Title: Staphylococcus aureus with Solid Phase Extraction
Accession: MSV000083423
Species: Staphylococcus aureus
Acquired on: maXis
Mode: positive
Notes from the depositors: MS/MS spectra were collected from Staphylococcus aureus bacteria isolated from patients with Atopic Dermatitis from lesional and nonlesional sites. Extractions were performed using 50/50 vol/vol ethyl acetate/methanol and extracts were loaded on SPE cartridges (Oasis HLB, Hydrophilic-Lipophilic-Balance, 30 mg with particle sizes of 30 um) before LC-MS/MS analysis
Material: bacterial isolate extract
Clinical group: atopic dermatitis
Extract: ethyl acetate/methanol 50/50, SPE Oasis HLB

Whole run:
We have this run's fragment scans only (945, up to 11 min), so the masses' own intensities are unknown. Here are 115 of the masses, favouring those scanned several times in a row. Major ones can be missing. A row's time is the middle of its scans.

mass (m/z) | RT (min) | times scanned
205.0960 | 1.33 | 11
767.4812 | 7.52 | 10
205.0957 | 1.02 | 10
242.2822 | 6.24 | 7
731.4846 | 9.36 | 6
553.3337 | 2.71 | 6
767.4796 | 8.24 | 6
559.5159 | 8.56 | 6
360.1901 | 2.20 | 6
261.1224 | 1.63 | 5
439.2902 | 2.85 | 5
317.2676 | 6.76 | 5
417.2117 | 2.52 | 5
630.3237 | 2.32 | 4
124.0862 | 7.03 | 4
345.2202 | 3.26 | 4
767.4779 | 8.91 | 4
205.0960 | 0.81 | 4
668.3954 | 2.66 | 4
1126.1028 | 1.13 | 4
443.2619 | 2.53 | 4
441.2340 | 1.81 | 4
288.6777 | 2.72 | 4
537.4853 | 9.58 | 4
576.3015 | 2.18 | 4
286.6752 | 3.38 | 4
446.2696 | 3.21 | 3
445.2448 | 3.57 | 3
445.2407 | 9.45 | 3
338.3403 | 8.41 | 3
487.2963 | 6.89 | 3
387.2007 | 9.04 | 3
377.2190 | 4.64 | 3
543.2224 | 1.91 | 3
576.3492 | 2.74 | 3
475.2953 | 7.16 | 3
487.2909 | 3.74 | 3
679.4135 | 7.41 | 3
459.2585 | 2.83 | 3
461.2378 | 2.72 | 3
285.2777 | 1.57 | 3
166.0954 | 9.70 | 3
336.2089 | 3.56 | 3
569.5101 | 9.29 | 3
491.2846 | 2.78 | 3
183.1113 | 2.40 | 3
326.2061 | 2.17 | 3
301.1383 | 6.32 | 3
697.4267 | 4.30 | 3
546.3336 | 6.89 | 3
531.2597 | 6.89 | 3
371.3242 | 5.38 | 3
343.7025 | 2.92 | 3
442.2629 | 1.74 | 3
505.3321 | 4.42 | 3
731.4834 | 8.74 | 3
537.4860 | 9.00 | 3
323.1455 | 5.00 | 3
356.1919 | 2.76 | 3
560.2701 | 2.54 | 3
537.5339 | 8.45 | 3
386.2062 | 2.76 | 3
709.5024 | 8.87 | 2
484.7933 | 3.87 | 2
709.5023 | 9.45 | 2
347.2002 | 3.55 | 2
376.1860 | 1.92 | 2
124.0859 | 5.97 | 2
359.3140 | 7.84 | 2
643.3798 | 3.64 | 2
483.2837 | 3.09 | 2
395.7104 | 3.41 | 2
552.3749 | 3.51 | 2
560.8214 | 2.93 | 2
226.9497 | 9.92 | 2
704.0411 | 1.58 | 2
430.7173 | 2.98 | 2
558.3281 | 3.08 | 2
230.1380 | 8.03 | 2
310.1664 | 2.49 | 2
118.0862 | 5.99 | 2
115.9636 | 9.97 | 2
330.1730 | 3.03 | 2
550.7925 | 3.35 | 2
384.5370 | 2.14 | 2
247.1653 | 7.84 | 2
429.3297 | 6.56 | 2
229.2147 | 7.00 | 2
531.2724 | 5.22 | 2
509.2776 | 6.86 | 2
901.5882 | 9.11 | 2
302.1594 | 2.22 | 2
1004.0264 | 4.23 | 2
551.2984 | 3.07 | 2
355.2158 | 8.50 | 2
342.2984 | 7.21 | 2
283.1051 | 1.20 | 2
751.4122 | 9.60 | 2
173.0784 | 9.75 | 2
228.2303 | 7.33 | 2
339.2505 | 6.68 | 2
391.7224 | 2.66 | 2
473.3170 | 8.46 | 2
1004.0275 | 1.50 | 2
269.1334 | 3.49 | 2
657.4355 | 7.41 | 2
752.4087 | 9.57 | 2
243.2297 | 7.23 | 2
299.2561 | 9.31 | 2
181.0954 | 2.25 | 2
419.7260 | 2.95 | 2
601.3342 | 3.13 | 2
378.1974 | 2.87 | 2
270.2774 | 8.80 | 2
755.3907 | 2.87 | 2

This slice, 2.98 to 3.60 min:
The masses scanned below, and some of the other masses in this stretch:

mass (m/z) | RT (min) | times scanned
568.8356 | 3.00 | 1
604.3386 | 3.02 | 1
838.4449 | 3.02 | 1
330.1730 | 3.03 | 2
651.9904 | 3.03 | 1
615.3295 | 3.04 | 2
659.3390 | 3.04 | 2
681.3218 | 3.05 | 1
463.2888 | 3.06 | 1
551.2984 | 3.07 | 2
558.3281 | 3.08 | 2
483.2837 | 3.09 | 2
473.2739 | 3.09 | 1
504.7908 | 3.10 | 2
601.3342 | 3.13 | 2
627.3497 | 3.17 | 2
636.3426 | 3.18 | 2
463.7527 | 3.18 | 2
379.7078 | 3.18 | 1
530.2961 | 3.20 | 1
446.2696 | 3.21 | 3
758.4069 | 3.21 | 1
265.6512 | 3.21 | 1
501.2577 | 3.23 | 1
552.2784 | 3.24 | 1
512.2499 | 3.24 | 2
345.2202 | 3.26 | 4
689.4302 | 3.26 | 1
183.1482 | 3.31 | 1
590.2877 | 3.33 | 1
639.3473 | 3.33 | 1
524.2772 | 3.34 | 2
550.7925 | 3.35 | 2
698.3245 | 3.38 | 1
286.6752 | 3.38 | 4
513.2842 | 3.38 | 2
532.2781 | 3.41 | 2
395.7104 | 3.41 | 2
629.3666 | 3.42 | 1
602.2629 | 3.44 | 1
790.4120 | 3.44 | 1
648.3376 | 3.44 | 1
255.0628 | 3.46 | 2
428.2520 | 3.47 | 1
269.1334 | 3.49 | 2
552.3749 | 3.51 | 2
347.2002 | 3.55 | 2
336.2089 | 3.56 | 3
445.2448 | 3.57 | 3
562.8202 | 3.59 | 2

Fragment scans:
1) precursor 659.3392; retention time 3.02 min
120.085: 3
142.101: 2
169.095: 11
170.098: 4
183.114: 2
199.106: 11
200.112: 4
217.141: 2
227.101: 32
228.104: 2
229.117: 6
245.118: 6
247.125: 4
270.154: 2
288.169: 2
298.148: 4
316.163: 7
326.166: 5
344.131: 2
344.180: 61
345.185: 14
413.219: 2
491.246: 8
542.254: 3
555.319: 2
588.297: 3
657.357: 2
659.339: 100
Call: Ion C32H47N6O9+, likely [M+H]+ of C32H46N6O9; structure open.
Structure candidates for C32H46N6O9 [M+H]+, most likely first:
CC(N)C(=O)N1CCCC1C(=O)NC(Cc1ccccc1)C(=O)N1CCCC1C(=O)NC(CCC(=O)O)C(=O)NC(C(=O)O)C(C)C (in silico) 0.22
something else 0.78

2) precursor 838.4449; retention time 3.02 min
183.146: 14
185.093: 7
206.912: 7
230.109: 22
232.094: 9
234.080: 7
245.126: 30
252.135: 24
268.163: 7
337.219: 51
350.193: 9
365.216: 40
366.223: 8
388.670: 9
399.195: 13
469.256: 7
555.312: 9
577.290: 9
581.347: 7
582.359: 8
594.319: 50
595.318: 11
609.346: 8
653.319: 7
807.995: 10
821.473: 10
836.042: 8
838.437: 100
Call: Ion C41H60N9O10+, likely [M+H]+ of C41H59N9O10; structure open. This scan alone may not settle the call.
Structure candidates for C41H59N9O10 [M+H]+, most likely first:
CCC(C)C(NC(=O)C1CCCN1C(=O)CNC(=O)C1CCCN1C(=O)C(Cc1ccccc1)NC(=O)C1CCCN1)C(=O)N1CCCC1C(=O)NC(CC(N)=O)C(=O)O 0.35
CC(C)CC(NC(=O)C1CCCN1C(=O)CNC(=O)C1CCCN1C(=O)C(Cc1ccccc1)NC(=O)C1CCCN1)C(=O)N1CCCC1C(=O)NC(CC(N)=O)C(=O)O (in silico) 0.03
something else 0.62

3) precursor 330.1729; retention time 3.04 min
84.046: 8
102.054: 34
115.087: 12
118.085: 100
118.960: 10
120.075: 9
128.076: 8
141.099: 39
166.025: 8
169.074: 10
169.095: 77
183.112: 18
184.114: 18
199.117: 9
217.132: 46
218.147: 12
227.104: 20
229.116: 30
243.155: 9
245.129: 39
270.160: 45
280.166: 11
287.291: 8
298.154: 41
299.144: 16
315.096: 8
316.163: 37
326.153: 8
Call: Losses from the precursor: C6H10O4 to 184.114. Low-mass fragments fit 118.085 C5H12NO2+, 115.087 C5H11N2O+, 102.054 C4H8NO2+.

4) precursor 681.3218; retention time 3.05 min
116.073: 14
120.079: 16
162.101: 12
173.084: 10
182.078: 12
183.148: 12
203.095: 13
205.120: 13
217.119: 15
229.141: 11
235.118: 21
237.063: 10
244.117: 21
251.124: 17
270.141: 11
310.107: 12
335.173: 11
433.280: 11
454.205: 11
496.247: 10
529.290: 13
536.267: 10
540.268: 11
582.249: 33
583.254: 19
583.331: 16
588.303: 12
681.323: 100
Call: Comes out with scan 1, and together they fit one molecule, C32H46N6O9, as [M+H]+ there and [M+Na]+ here. That would make the ion C32H46N6NaO9+.

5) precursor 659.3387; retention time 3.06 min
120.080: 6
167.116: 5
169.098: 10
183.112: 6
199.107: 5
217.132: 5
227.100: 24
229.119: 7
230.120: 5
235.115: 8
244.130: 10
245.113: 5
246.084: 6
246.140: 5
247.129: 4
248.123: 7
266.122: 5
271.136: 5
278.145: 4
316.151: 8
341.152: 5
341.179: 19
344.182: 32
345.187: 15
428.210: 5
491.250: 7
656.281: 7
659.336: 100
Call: Ion C32H47N6O9+, likely [M+H]+ of C32H46N6O9; structure open. Class: Carboxylic acids and derivatives. This scan alone may not settle the call.
Structure candidates for C32H46N6O9 [M+H]+, most likely first:
CC(N)C(=O)N1CCCC1C(=O)NC(Cc1ccccc1)C(=O)N1CCCC1C(=O)NC(CCC(=O)O)C(=O)NC(C(=O)O)C(C)C (in silico) 0.20
something else 0.80

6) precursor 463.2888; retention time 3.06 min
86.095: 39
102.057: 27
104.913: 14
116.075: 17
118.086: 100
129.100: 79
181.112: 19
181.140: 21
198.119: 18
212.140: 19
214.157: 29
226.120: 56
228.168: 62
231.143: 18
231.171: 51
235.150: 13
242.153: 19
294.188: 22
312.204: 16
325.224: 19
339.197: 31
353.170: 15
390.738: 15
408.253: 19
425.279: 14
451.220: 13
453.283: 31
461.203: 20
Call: Low-mass fragments fit 118.086 C5H12NO2+, 86.095 C5H12N+.

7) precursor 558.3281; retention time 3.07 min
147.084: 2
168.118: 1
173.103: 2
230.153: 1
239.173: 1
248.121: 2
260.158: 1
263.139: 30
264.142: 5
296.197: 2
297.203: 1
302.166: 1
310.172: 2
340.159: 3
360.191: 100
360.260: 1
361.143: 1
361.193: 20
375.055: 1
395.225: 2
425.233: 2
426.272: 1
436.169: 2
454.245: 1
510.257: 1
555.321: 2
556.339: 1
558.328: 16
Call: Likely CC(C)C(N)C(=O)NC(C(=O)N1CCCC1C(=O)N1CCCC1C(=O)NC(Cc1ccccc1)C(=O)O)C(C)C or a close isomer (C29H43N5O6, [M+H]+).

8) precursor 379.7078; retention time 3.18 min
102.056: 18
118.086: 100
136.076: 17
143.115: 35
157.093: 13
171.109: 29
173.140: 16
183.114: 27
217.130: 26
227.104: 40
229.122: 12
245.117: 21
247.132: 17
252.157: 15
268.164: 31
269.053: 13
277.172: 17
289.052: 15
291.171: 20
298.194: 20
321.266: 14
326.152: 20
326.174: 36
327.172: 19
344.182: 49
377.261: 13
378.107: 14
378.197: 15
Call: Low-mass fragments fit 118.086 C5H12NO2+, 102.056 C4H8NO2+.

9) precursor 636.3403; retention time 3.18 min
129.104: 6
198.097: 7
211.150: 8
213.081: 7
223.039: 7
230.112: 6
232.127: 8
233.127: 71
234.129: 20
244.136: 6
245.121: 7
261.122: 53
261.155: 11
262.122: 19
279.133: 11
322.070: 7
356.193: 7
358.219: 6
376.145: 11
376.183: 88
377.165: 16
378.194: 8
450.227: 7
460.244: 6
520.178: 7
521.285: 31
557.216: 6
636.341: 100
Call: Ion C34H46N5O7+, likely [M+H]+ of C34H45N5O7; structure open. This scan alone may not settle the call.

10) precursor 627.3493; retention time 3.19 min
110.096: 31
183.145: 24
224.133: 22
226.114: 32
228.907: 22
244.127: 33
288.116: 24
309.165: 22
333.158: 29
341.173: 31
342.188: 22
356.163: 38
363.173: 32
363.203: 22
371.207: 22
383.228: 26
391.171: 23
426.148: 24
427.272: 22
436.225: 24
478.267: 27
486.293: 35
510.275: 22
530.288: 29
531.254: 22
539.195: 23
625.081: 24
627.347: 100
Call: [M+H]+ of C32H46N6O7; a weak lead is Isoleucine, L-prolyl-phenylalanyl-prolylglycyl-prolyl-, CCC(C)C(NC(=O)C1CCCN1C(=O)CNC(=O)C1CCCN1C(=O)C(Cc1ccccc1)NC(=O)C1CCCN1)C(=O)O or something close to it. This scan alone may not settle the call.

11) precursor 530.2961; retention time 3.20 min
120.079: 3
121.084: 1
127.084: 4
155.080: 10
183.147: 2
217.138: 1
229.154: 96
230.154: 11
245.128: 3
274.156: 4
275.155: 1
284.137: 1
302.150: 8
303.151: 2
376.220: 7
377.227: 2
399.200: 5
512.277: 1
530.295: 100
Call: [M+H]+ of C27H39N5O6; a weak lead is CCC(C)C(NC(=O)C1CCCN1C(=O)CNC(=O)C1CCCN1C(=O)C(N)Cc1ccccc1)C(=O)O or something close to it.
Structure candidates for C27H39N5O6 [M+H]+, most likely first:
CCC(C)C(NC(=O)C1CCCN1C(=O)CNC(=O)C1CCCN1C(=O)C(N)Cc1ccccc1)C(=O)O 0.36
CC(C)CC(NC(=O)C1CCCN1C(=O)CNC(=O)C1CCCN1C(=O)C(N)Cc1ccccc1)C(=O)O (in silico) 0.08
CCC(C)C(NC(=O)C1CCCN1C(=O)C(Cc1ccccc1)NC(=O)C1CCCN1C(=O)CN)C(=O)O 0.04
something else 0.52

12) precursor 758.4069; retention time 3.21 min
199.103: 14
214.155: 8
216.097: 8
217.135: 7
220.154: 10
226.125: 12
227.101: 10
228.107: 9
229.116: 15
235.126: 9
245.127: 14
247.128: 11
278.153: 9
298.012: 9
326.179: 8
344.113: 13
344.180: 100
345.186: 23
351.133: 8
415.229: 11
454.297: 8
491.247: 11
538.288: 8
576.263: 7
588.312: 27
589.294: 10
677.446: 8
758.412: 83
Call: Ion C37H56N7O10+, likely [M+H]+ of C37H55N7O10; structure open. This scan alone may not settle the call.
Structure candidates for C37H55N7O10 [M+H]+, most likely first:
CC(NC(=O)C(N)C(C)C)C(=O)N1CCCC1C(=O)NC(Cc1ccccc1)C(=O)N1CCCC1C(=O)NC(CCC(=O)O)C(=O)NC(C(=O)O)C(C)C (in silico) 0.18
something else 0.82

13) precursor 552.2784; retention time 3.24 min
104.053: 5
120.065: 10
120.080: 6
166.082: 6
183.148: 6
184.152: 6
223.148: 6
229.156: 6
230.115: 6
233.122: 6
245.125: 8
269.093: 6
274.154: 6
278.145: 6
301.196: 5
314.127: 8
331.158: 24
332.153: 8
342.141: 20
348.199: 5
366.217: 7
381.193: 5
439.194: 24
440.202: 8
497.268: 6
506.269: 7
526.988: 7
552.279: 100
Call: Comes out with scan 11, and together they fit one molecule, C27H39N5O6, as [M+H]+ there and [M+Na]+ here. Without that clue: [M+Na]+ of C27H39N5O6; a weak lead is CCC(C)C(NC(=O)C1CCCN1C(=O)C(Cc1ccccc1)NC(=O)C1CCCN1C(=O)CN)C(=O)O or something close to it. This scan alone may not settle the call.
Structure candidates for C27H39N5O6 [M+Na]+, most likely first:
CCC(C)C(NC(=O)C1CCCN1C(=O)C(Cc1ccccc1)NC(=O)C1CCCN1C(=O)CN)C(=O)O 0.35
CC(C)CC(NC(=O)C1CCCN1C(=O)C(Cc1ccccc1)NC(=O)C1CCCN1C(=O)CN)C(=O)O 0.08
something else 0.57

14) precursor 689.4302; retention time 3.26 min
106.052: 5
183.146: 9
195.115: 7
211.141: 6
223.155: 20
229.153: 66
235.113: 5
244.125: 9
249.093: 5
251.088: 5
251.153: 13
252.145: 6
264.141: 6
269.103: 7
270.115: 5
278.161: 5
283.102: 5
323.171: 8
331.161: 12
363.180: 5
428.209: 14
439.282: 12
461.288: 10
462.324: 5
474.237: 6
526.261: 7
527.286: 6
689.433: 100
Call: Ion C34H57N8O7+, likely [M+H]+ of C34H56N8O7; structure open. This scan alone may not settle the call.
Structure candidates for C34H56N8O7 [M+H]+, most likely first:
CC(C)CC(NC(=O)C1CCCN1C(=O)C(CC(C)C)NC(=O)C1CCCN1C(=O)C(CC(C)C)NC(=O)C(N)Cc1cnc[nH]1)C(=O)O 0.22
something else 0.78

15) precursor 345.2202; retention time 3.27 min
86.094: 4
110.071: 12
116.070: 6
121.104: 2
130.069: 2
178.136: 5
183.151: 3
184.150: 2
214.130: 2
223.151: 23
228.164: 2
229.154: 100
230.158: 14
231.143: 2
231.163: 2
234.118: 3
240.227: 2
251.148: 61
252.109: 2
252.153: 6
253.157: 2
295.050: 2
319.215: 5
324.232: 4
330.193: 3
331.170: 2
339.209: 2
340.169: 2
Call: Candidate ion formulas, none certain: C17H33N2O3S+, score 0.16. Low-mass fragments fit 116.070 C5H10NO2+.

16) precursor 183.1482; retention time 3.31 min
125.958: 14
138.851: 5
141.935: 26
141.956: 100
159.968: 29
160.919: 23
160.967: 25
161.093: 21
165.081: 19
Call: Ion formula C10H19N2O+; adduct and structure open. This scan alone may not settle the call. Much of the strong signal is not assigned to this ion.

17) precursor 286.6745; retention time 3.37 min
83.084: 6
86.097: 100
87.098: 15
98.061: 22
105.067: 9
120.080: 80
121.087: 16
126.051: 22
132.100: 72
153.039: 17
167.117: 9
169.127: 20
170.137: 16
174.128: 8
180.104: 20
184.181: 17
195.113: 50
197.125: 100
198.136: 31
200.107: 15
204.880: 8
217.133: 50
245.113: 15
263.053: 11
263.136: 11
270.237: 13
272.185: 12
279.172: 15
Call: Low-mass fragments fit 86.097 C5H12N+, 83.084 C6H11+.

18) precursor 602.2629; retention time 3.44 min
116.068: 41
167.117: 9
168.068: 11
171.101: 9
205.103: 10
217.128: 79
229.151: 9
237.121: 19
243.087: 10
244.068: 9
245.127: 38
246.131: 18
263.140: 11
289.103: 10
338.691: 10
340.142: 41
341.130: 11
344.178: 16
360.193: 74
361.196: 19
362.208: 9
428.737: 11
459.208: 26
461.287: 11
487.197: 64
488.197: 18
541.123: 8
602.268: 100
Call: Best ion formula, uncertain: C29H40N5O7S+. The call may need more than this one scan.

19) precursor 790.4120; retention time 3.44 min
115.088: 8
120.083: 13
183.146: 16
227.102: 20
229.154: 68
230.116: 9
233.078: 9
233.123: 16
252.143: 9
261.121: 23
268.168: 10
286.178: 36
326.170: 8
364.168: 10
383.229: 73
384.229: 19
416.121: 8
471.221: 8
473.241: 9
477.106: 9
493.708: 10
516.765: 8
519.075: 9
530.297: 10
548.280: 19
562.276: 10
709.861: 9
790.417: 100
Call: Fragments: 233.123 C8H17N4O4+, 229.154 C11H21N2O3+. [M+H]+ of C41H55N7O9; a weak lead is CCC(C)C(NC(=O)C1CCCN1C(=O)CNC(=O)C1CCCN1C(=O)C(Cc1ccccc1)NC(=O)C1CCCN1C(=O)C(N)Cc1ccc(O)cc1)C(=O)O or something close to it.

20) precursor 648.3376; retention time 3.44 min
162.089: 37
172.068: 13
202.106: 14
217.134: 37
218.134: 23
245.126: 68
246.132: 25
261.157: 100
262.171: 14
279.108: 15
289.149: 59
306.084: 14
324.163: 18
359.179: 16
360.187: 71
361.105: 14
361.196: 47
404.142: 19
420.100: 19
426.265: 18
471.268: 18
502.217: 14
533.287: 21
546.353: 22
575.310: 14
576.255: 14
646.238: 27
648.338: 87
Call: Ion C35H46N5O7+, likely [M+H]+ of C35H45N5O7; structure open. This scan alone may not settle the call.

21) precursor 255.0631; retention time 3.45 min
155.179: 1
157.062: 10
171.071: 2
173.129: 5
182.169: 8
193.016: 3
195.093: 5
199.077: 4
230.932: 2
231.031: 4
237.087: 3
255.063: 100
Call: Ion formula C15H11O4+; adduct and structure open. This scan alone may not settle the call.

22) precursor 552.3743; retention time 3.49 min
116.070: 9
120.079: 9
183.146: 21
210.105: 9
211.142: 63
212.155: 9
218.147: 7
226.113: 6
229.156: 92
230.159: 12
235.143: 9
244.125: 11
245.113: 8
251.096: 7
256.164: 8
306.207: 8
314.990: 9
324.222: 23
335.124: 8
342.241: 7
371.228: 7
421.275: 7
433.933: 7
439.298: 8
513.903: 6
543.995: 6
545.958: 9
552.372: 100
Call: Best ion formula, uncertain: C28H50N5O6+.
Structure candidates for C28H49N5O6 [M+H]+, most likely first:
CCC(C)C(N)C(=O)N1CCCC1C(=O)NC(C(=O)N1CCCC1C(=O)NC(C(=O)O)C(C)CC)C(C)CC (in silico) 0.18
something else 0.82

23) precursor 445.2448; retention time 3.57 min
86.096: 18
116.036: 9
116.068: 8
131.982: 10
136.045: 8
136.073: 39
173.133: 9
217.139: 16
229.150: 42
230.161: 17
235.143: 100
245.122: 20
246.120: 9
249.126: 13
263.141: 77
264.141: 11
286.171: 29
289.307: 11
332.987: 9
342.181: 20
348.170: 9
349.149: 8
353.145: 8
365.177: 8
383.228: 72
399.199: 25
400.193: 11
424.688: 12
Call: Losses from the precursor: C2H6O to 399.199. Low-mass fragments fit 86.096 C5H12N+.

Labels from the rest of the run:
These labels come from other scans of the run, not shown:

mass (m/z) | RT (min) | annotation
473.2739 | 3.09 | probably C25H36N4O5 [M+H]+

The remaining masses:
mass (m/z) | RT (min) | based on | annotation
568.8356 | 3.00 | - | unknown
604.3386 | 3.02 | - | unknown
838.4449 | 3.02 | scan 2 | probably C41H59N9O10 [M+H]+
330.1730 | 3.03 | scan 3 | unknown
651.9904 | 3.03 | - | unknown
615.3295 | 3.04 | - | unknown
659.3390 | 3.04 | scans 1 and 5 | probably C32H46N6O9 [M+H]+
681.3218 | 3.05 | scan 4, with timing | probably [M+Na]+ of the molecule that gives 659.3390 (C32H46N6O9)
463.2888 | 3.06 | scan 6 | unknown
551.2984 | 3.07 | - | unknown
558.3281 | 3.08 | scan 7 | likely CC(C)C(N)C(=O)NC(C(=O)N1CCCC1C(=O)N1CCCC1C(=O)NC(Cc1ccccc1)C(=O)O)C(C)C or an isomer, C29H43N5O6 [M+H]+
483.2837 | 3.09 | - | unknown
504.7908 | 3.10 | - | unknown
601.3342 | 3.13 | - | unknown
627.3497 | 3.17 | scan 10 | tentatively Isoleucine, L-prolyl-phenylalanyl-prolylglycyl-prolyl- or an isomer, C32H46N6O7 [M+H]+
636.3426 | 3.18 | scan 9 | probably C34H45N5O7 [M+H]+
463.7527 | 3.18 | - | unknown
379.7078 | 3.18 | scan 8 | unknown
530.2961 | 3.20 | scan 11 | tentatively CCC(C)C(NC(=O)C1CCCN1C(=O)CNC(=O)C1CCCN1C(=O)C(N)Cc1ccccc1)C(=O)O or an isomer, C27H39N5O6 [M+H]+
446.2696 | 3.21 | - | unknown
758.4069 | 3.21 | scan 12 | probably C37H55N7O10 [M+H]+
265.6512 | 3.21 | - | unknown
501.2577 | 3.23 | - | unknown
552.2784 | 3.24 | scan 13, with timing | tentatively CCC(C)C(NC(=O)C1CCCN1C(=O)C(Cc1ccccc1)NC(=O)C1CCCN1C(=O)CN)C(=O)O or an isomer, C27H39N5O6 [M+Na]+, though it may just be [M+Na]+ of the molecule that gives 530.2961 (C27H39N5O6)
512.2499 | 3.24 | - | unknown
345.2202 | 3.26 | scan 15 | unknown
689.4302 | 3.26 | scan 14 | probably C34H56N8O7 [M+H]+
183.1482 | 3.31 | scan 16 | probably C10H19N2O+ (the spectrum may be mixed)
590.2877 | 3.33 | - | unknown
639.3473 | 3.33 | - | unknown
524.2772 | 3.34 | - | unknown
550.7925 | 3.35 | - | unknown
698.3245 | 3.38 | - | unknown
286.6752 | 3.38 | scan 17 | unknown
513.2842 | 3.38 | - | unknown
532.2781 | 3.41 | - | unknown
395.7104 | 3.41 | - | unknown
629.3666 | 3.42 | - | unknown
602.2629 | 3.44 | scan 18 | tentatively C29H40N5O7S+
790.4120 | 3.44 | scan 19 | tentatively CCC(C)C(NC(=O)C1CCCN1C(=O)CNC(=O)C1CCCN1C(=O)C(Cc1ccccc1)NC(=O)C1CCCN1C(=O)C(N)Cc1ccc(O)cc1)C(=O)O or an isomer, C41H55N7O9 [M+H]+
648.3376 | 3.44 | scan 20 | probably C35H45N5O7 [M+H]+
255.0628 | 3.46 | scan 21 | probably C15H11O4+
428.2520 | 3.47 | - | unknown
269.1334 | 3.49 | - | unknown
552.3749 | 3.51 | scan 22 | tentatively C28H50N5O6+
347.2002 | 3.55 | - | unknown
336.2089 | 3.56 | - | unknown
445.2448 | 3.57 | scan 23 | unknown
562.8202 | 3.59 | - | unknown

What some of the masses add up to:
- At 3.04 min, 2 masses probably come from one molecule, C32H46N6O9: 659.3390 [M+H]+ and 681.3218 [M+Na]+.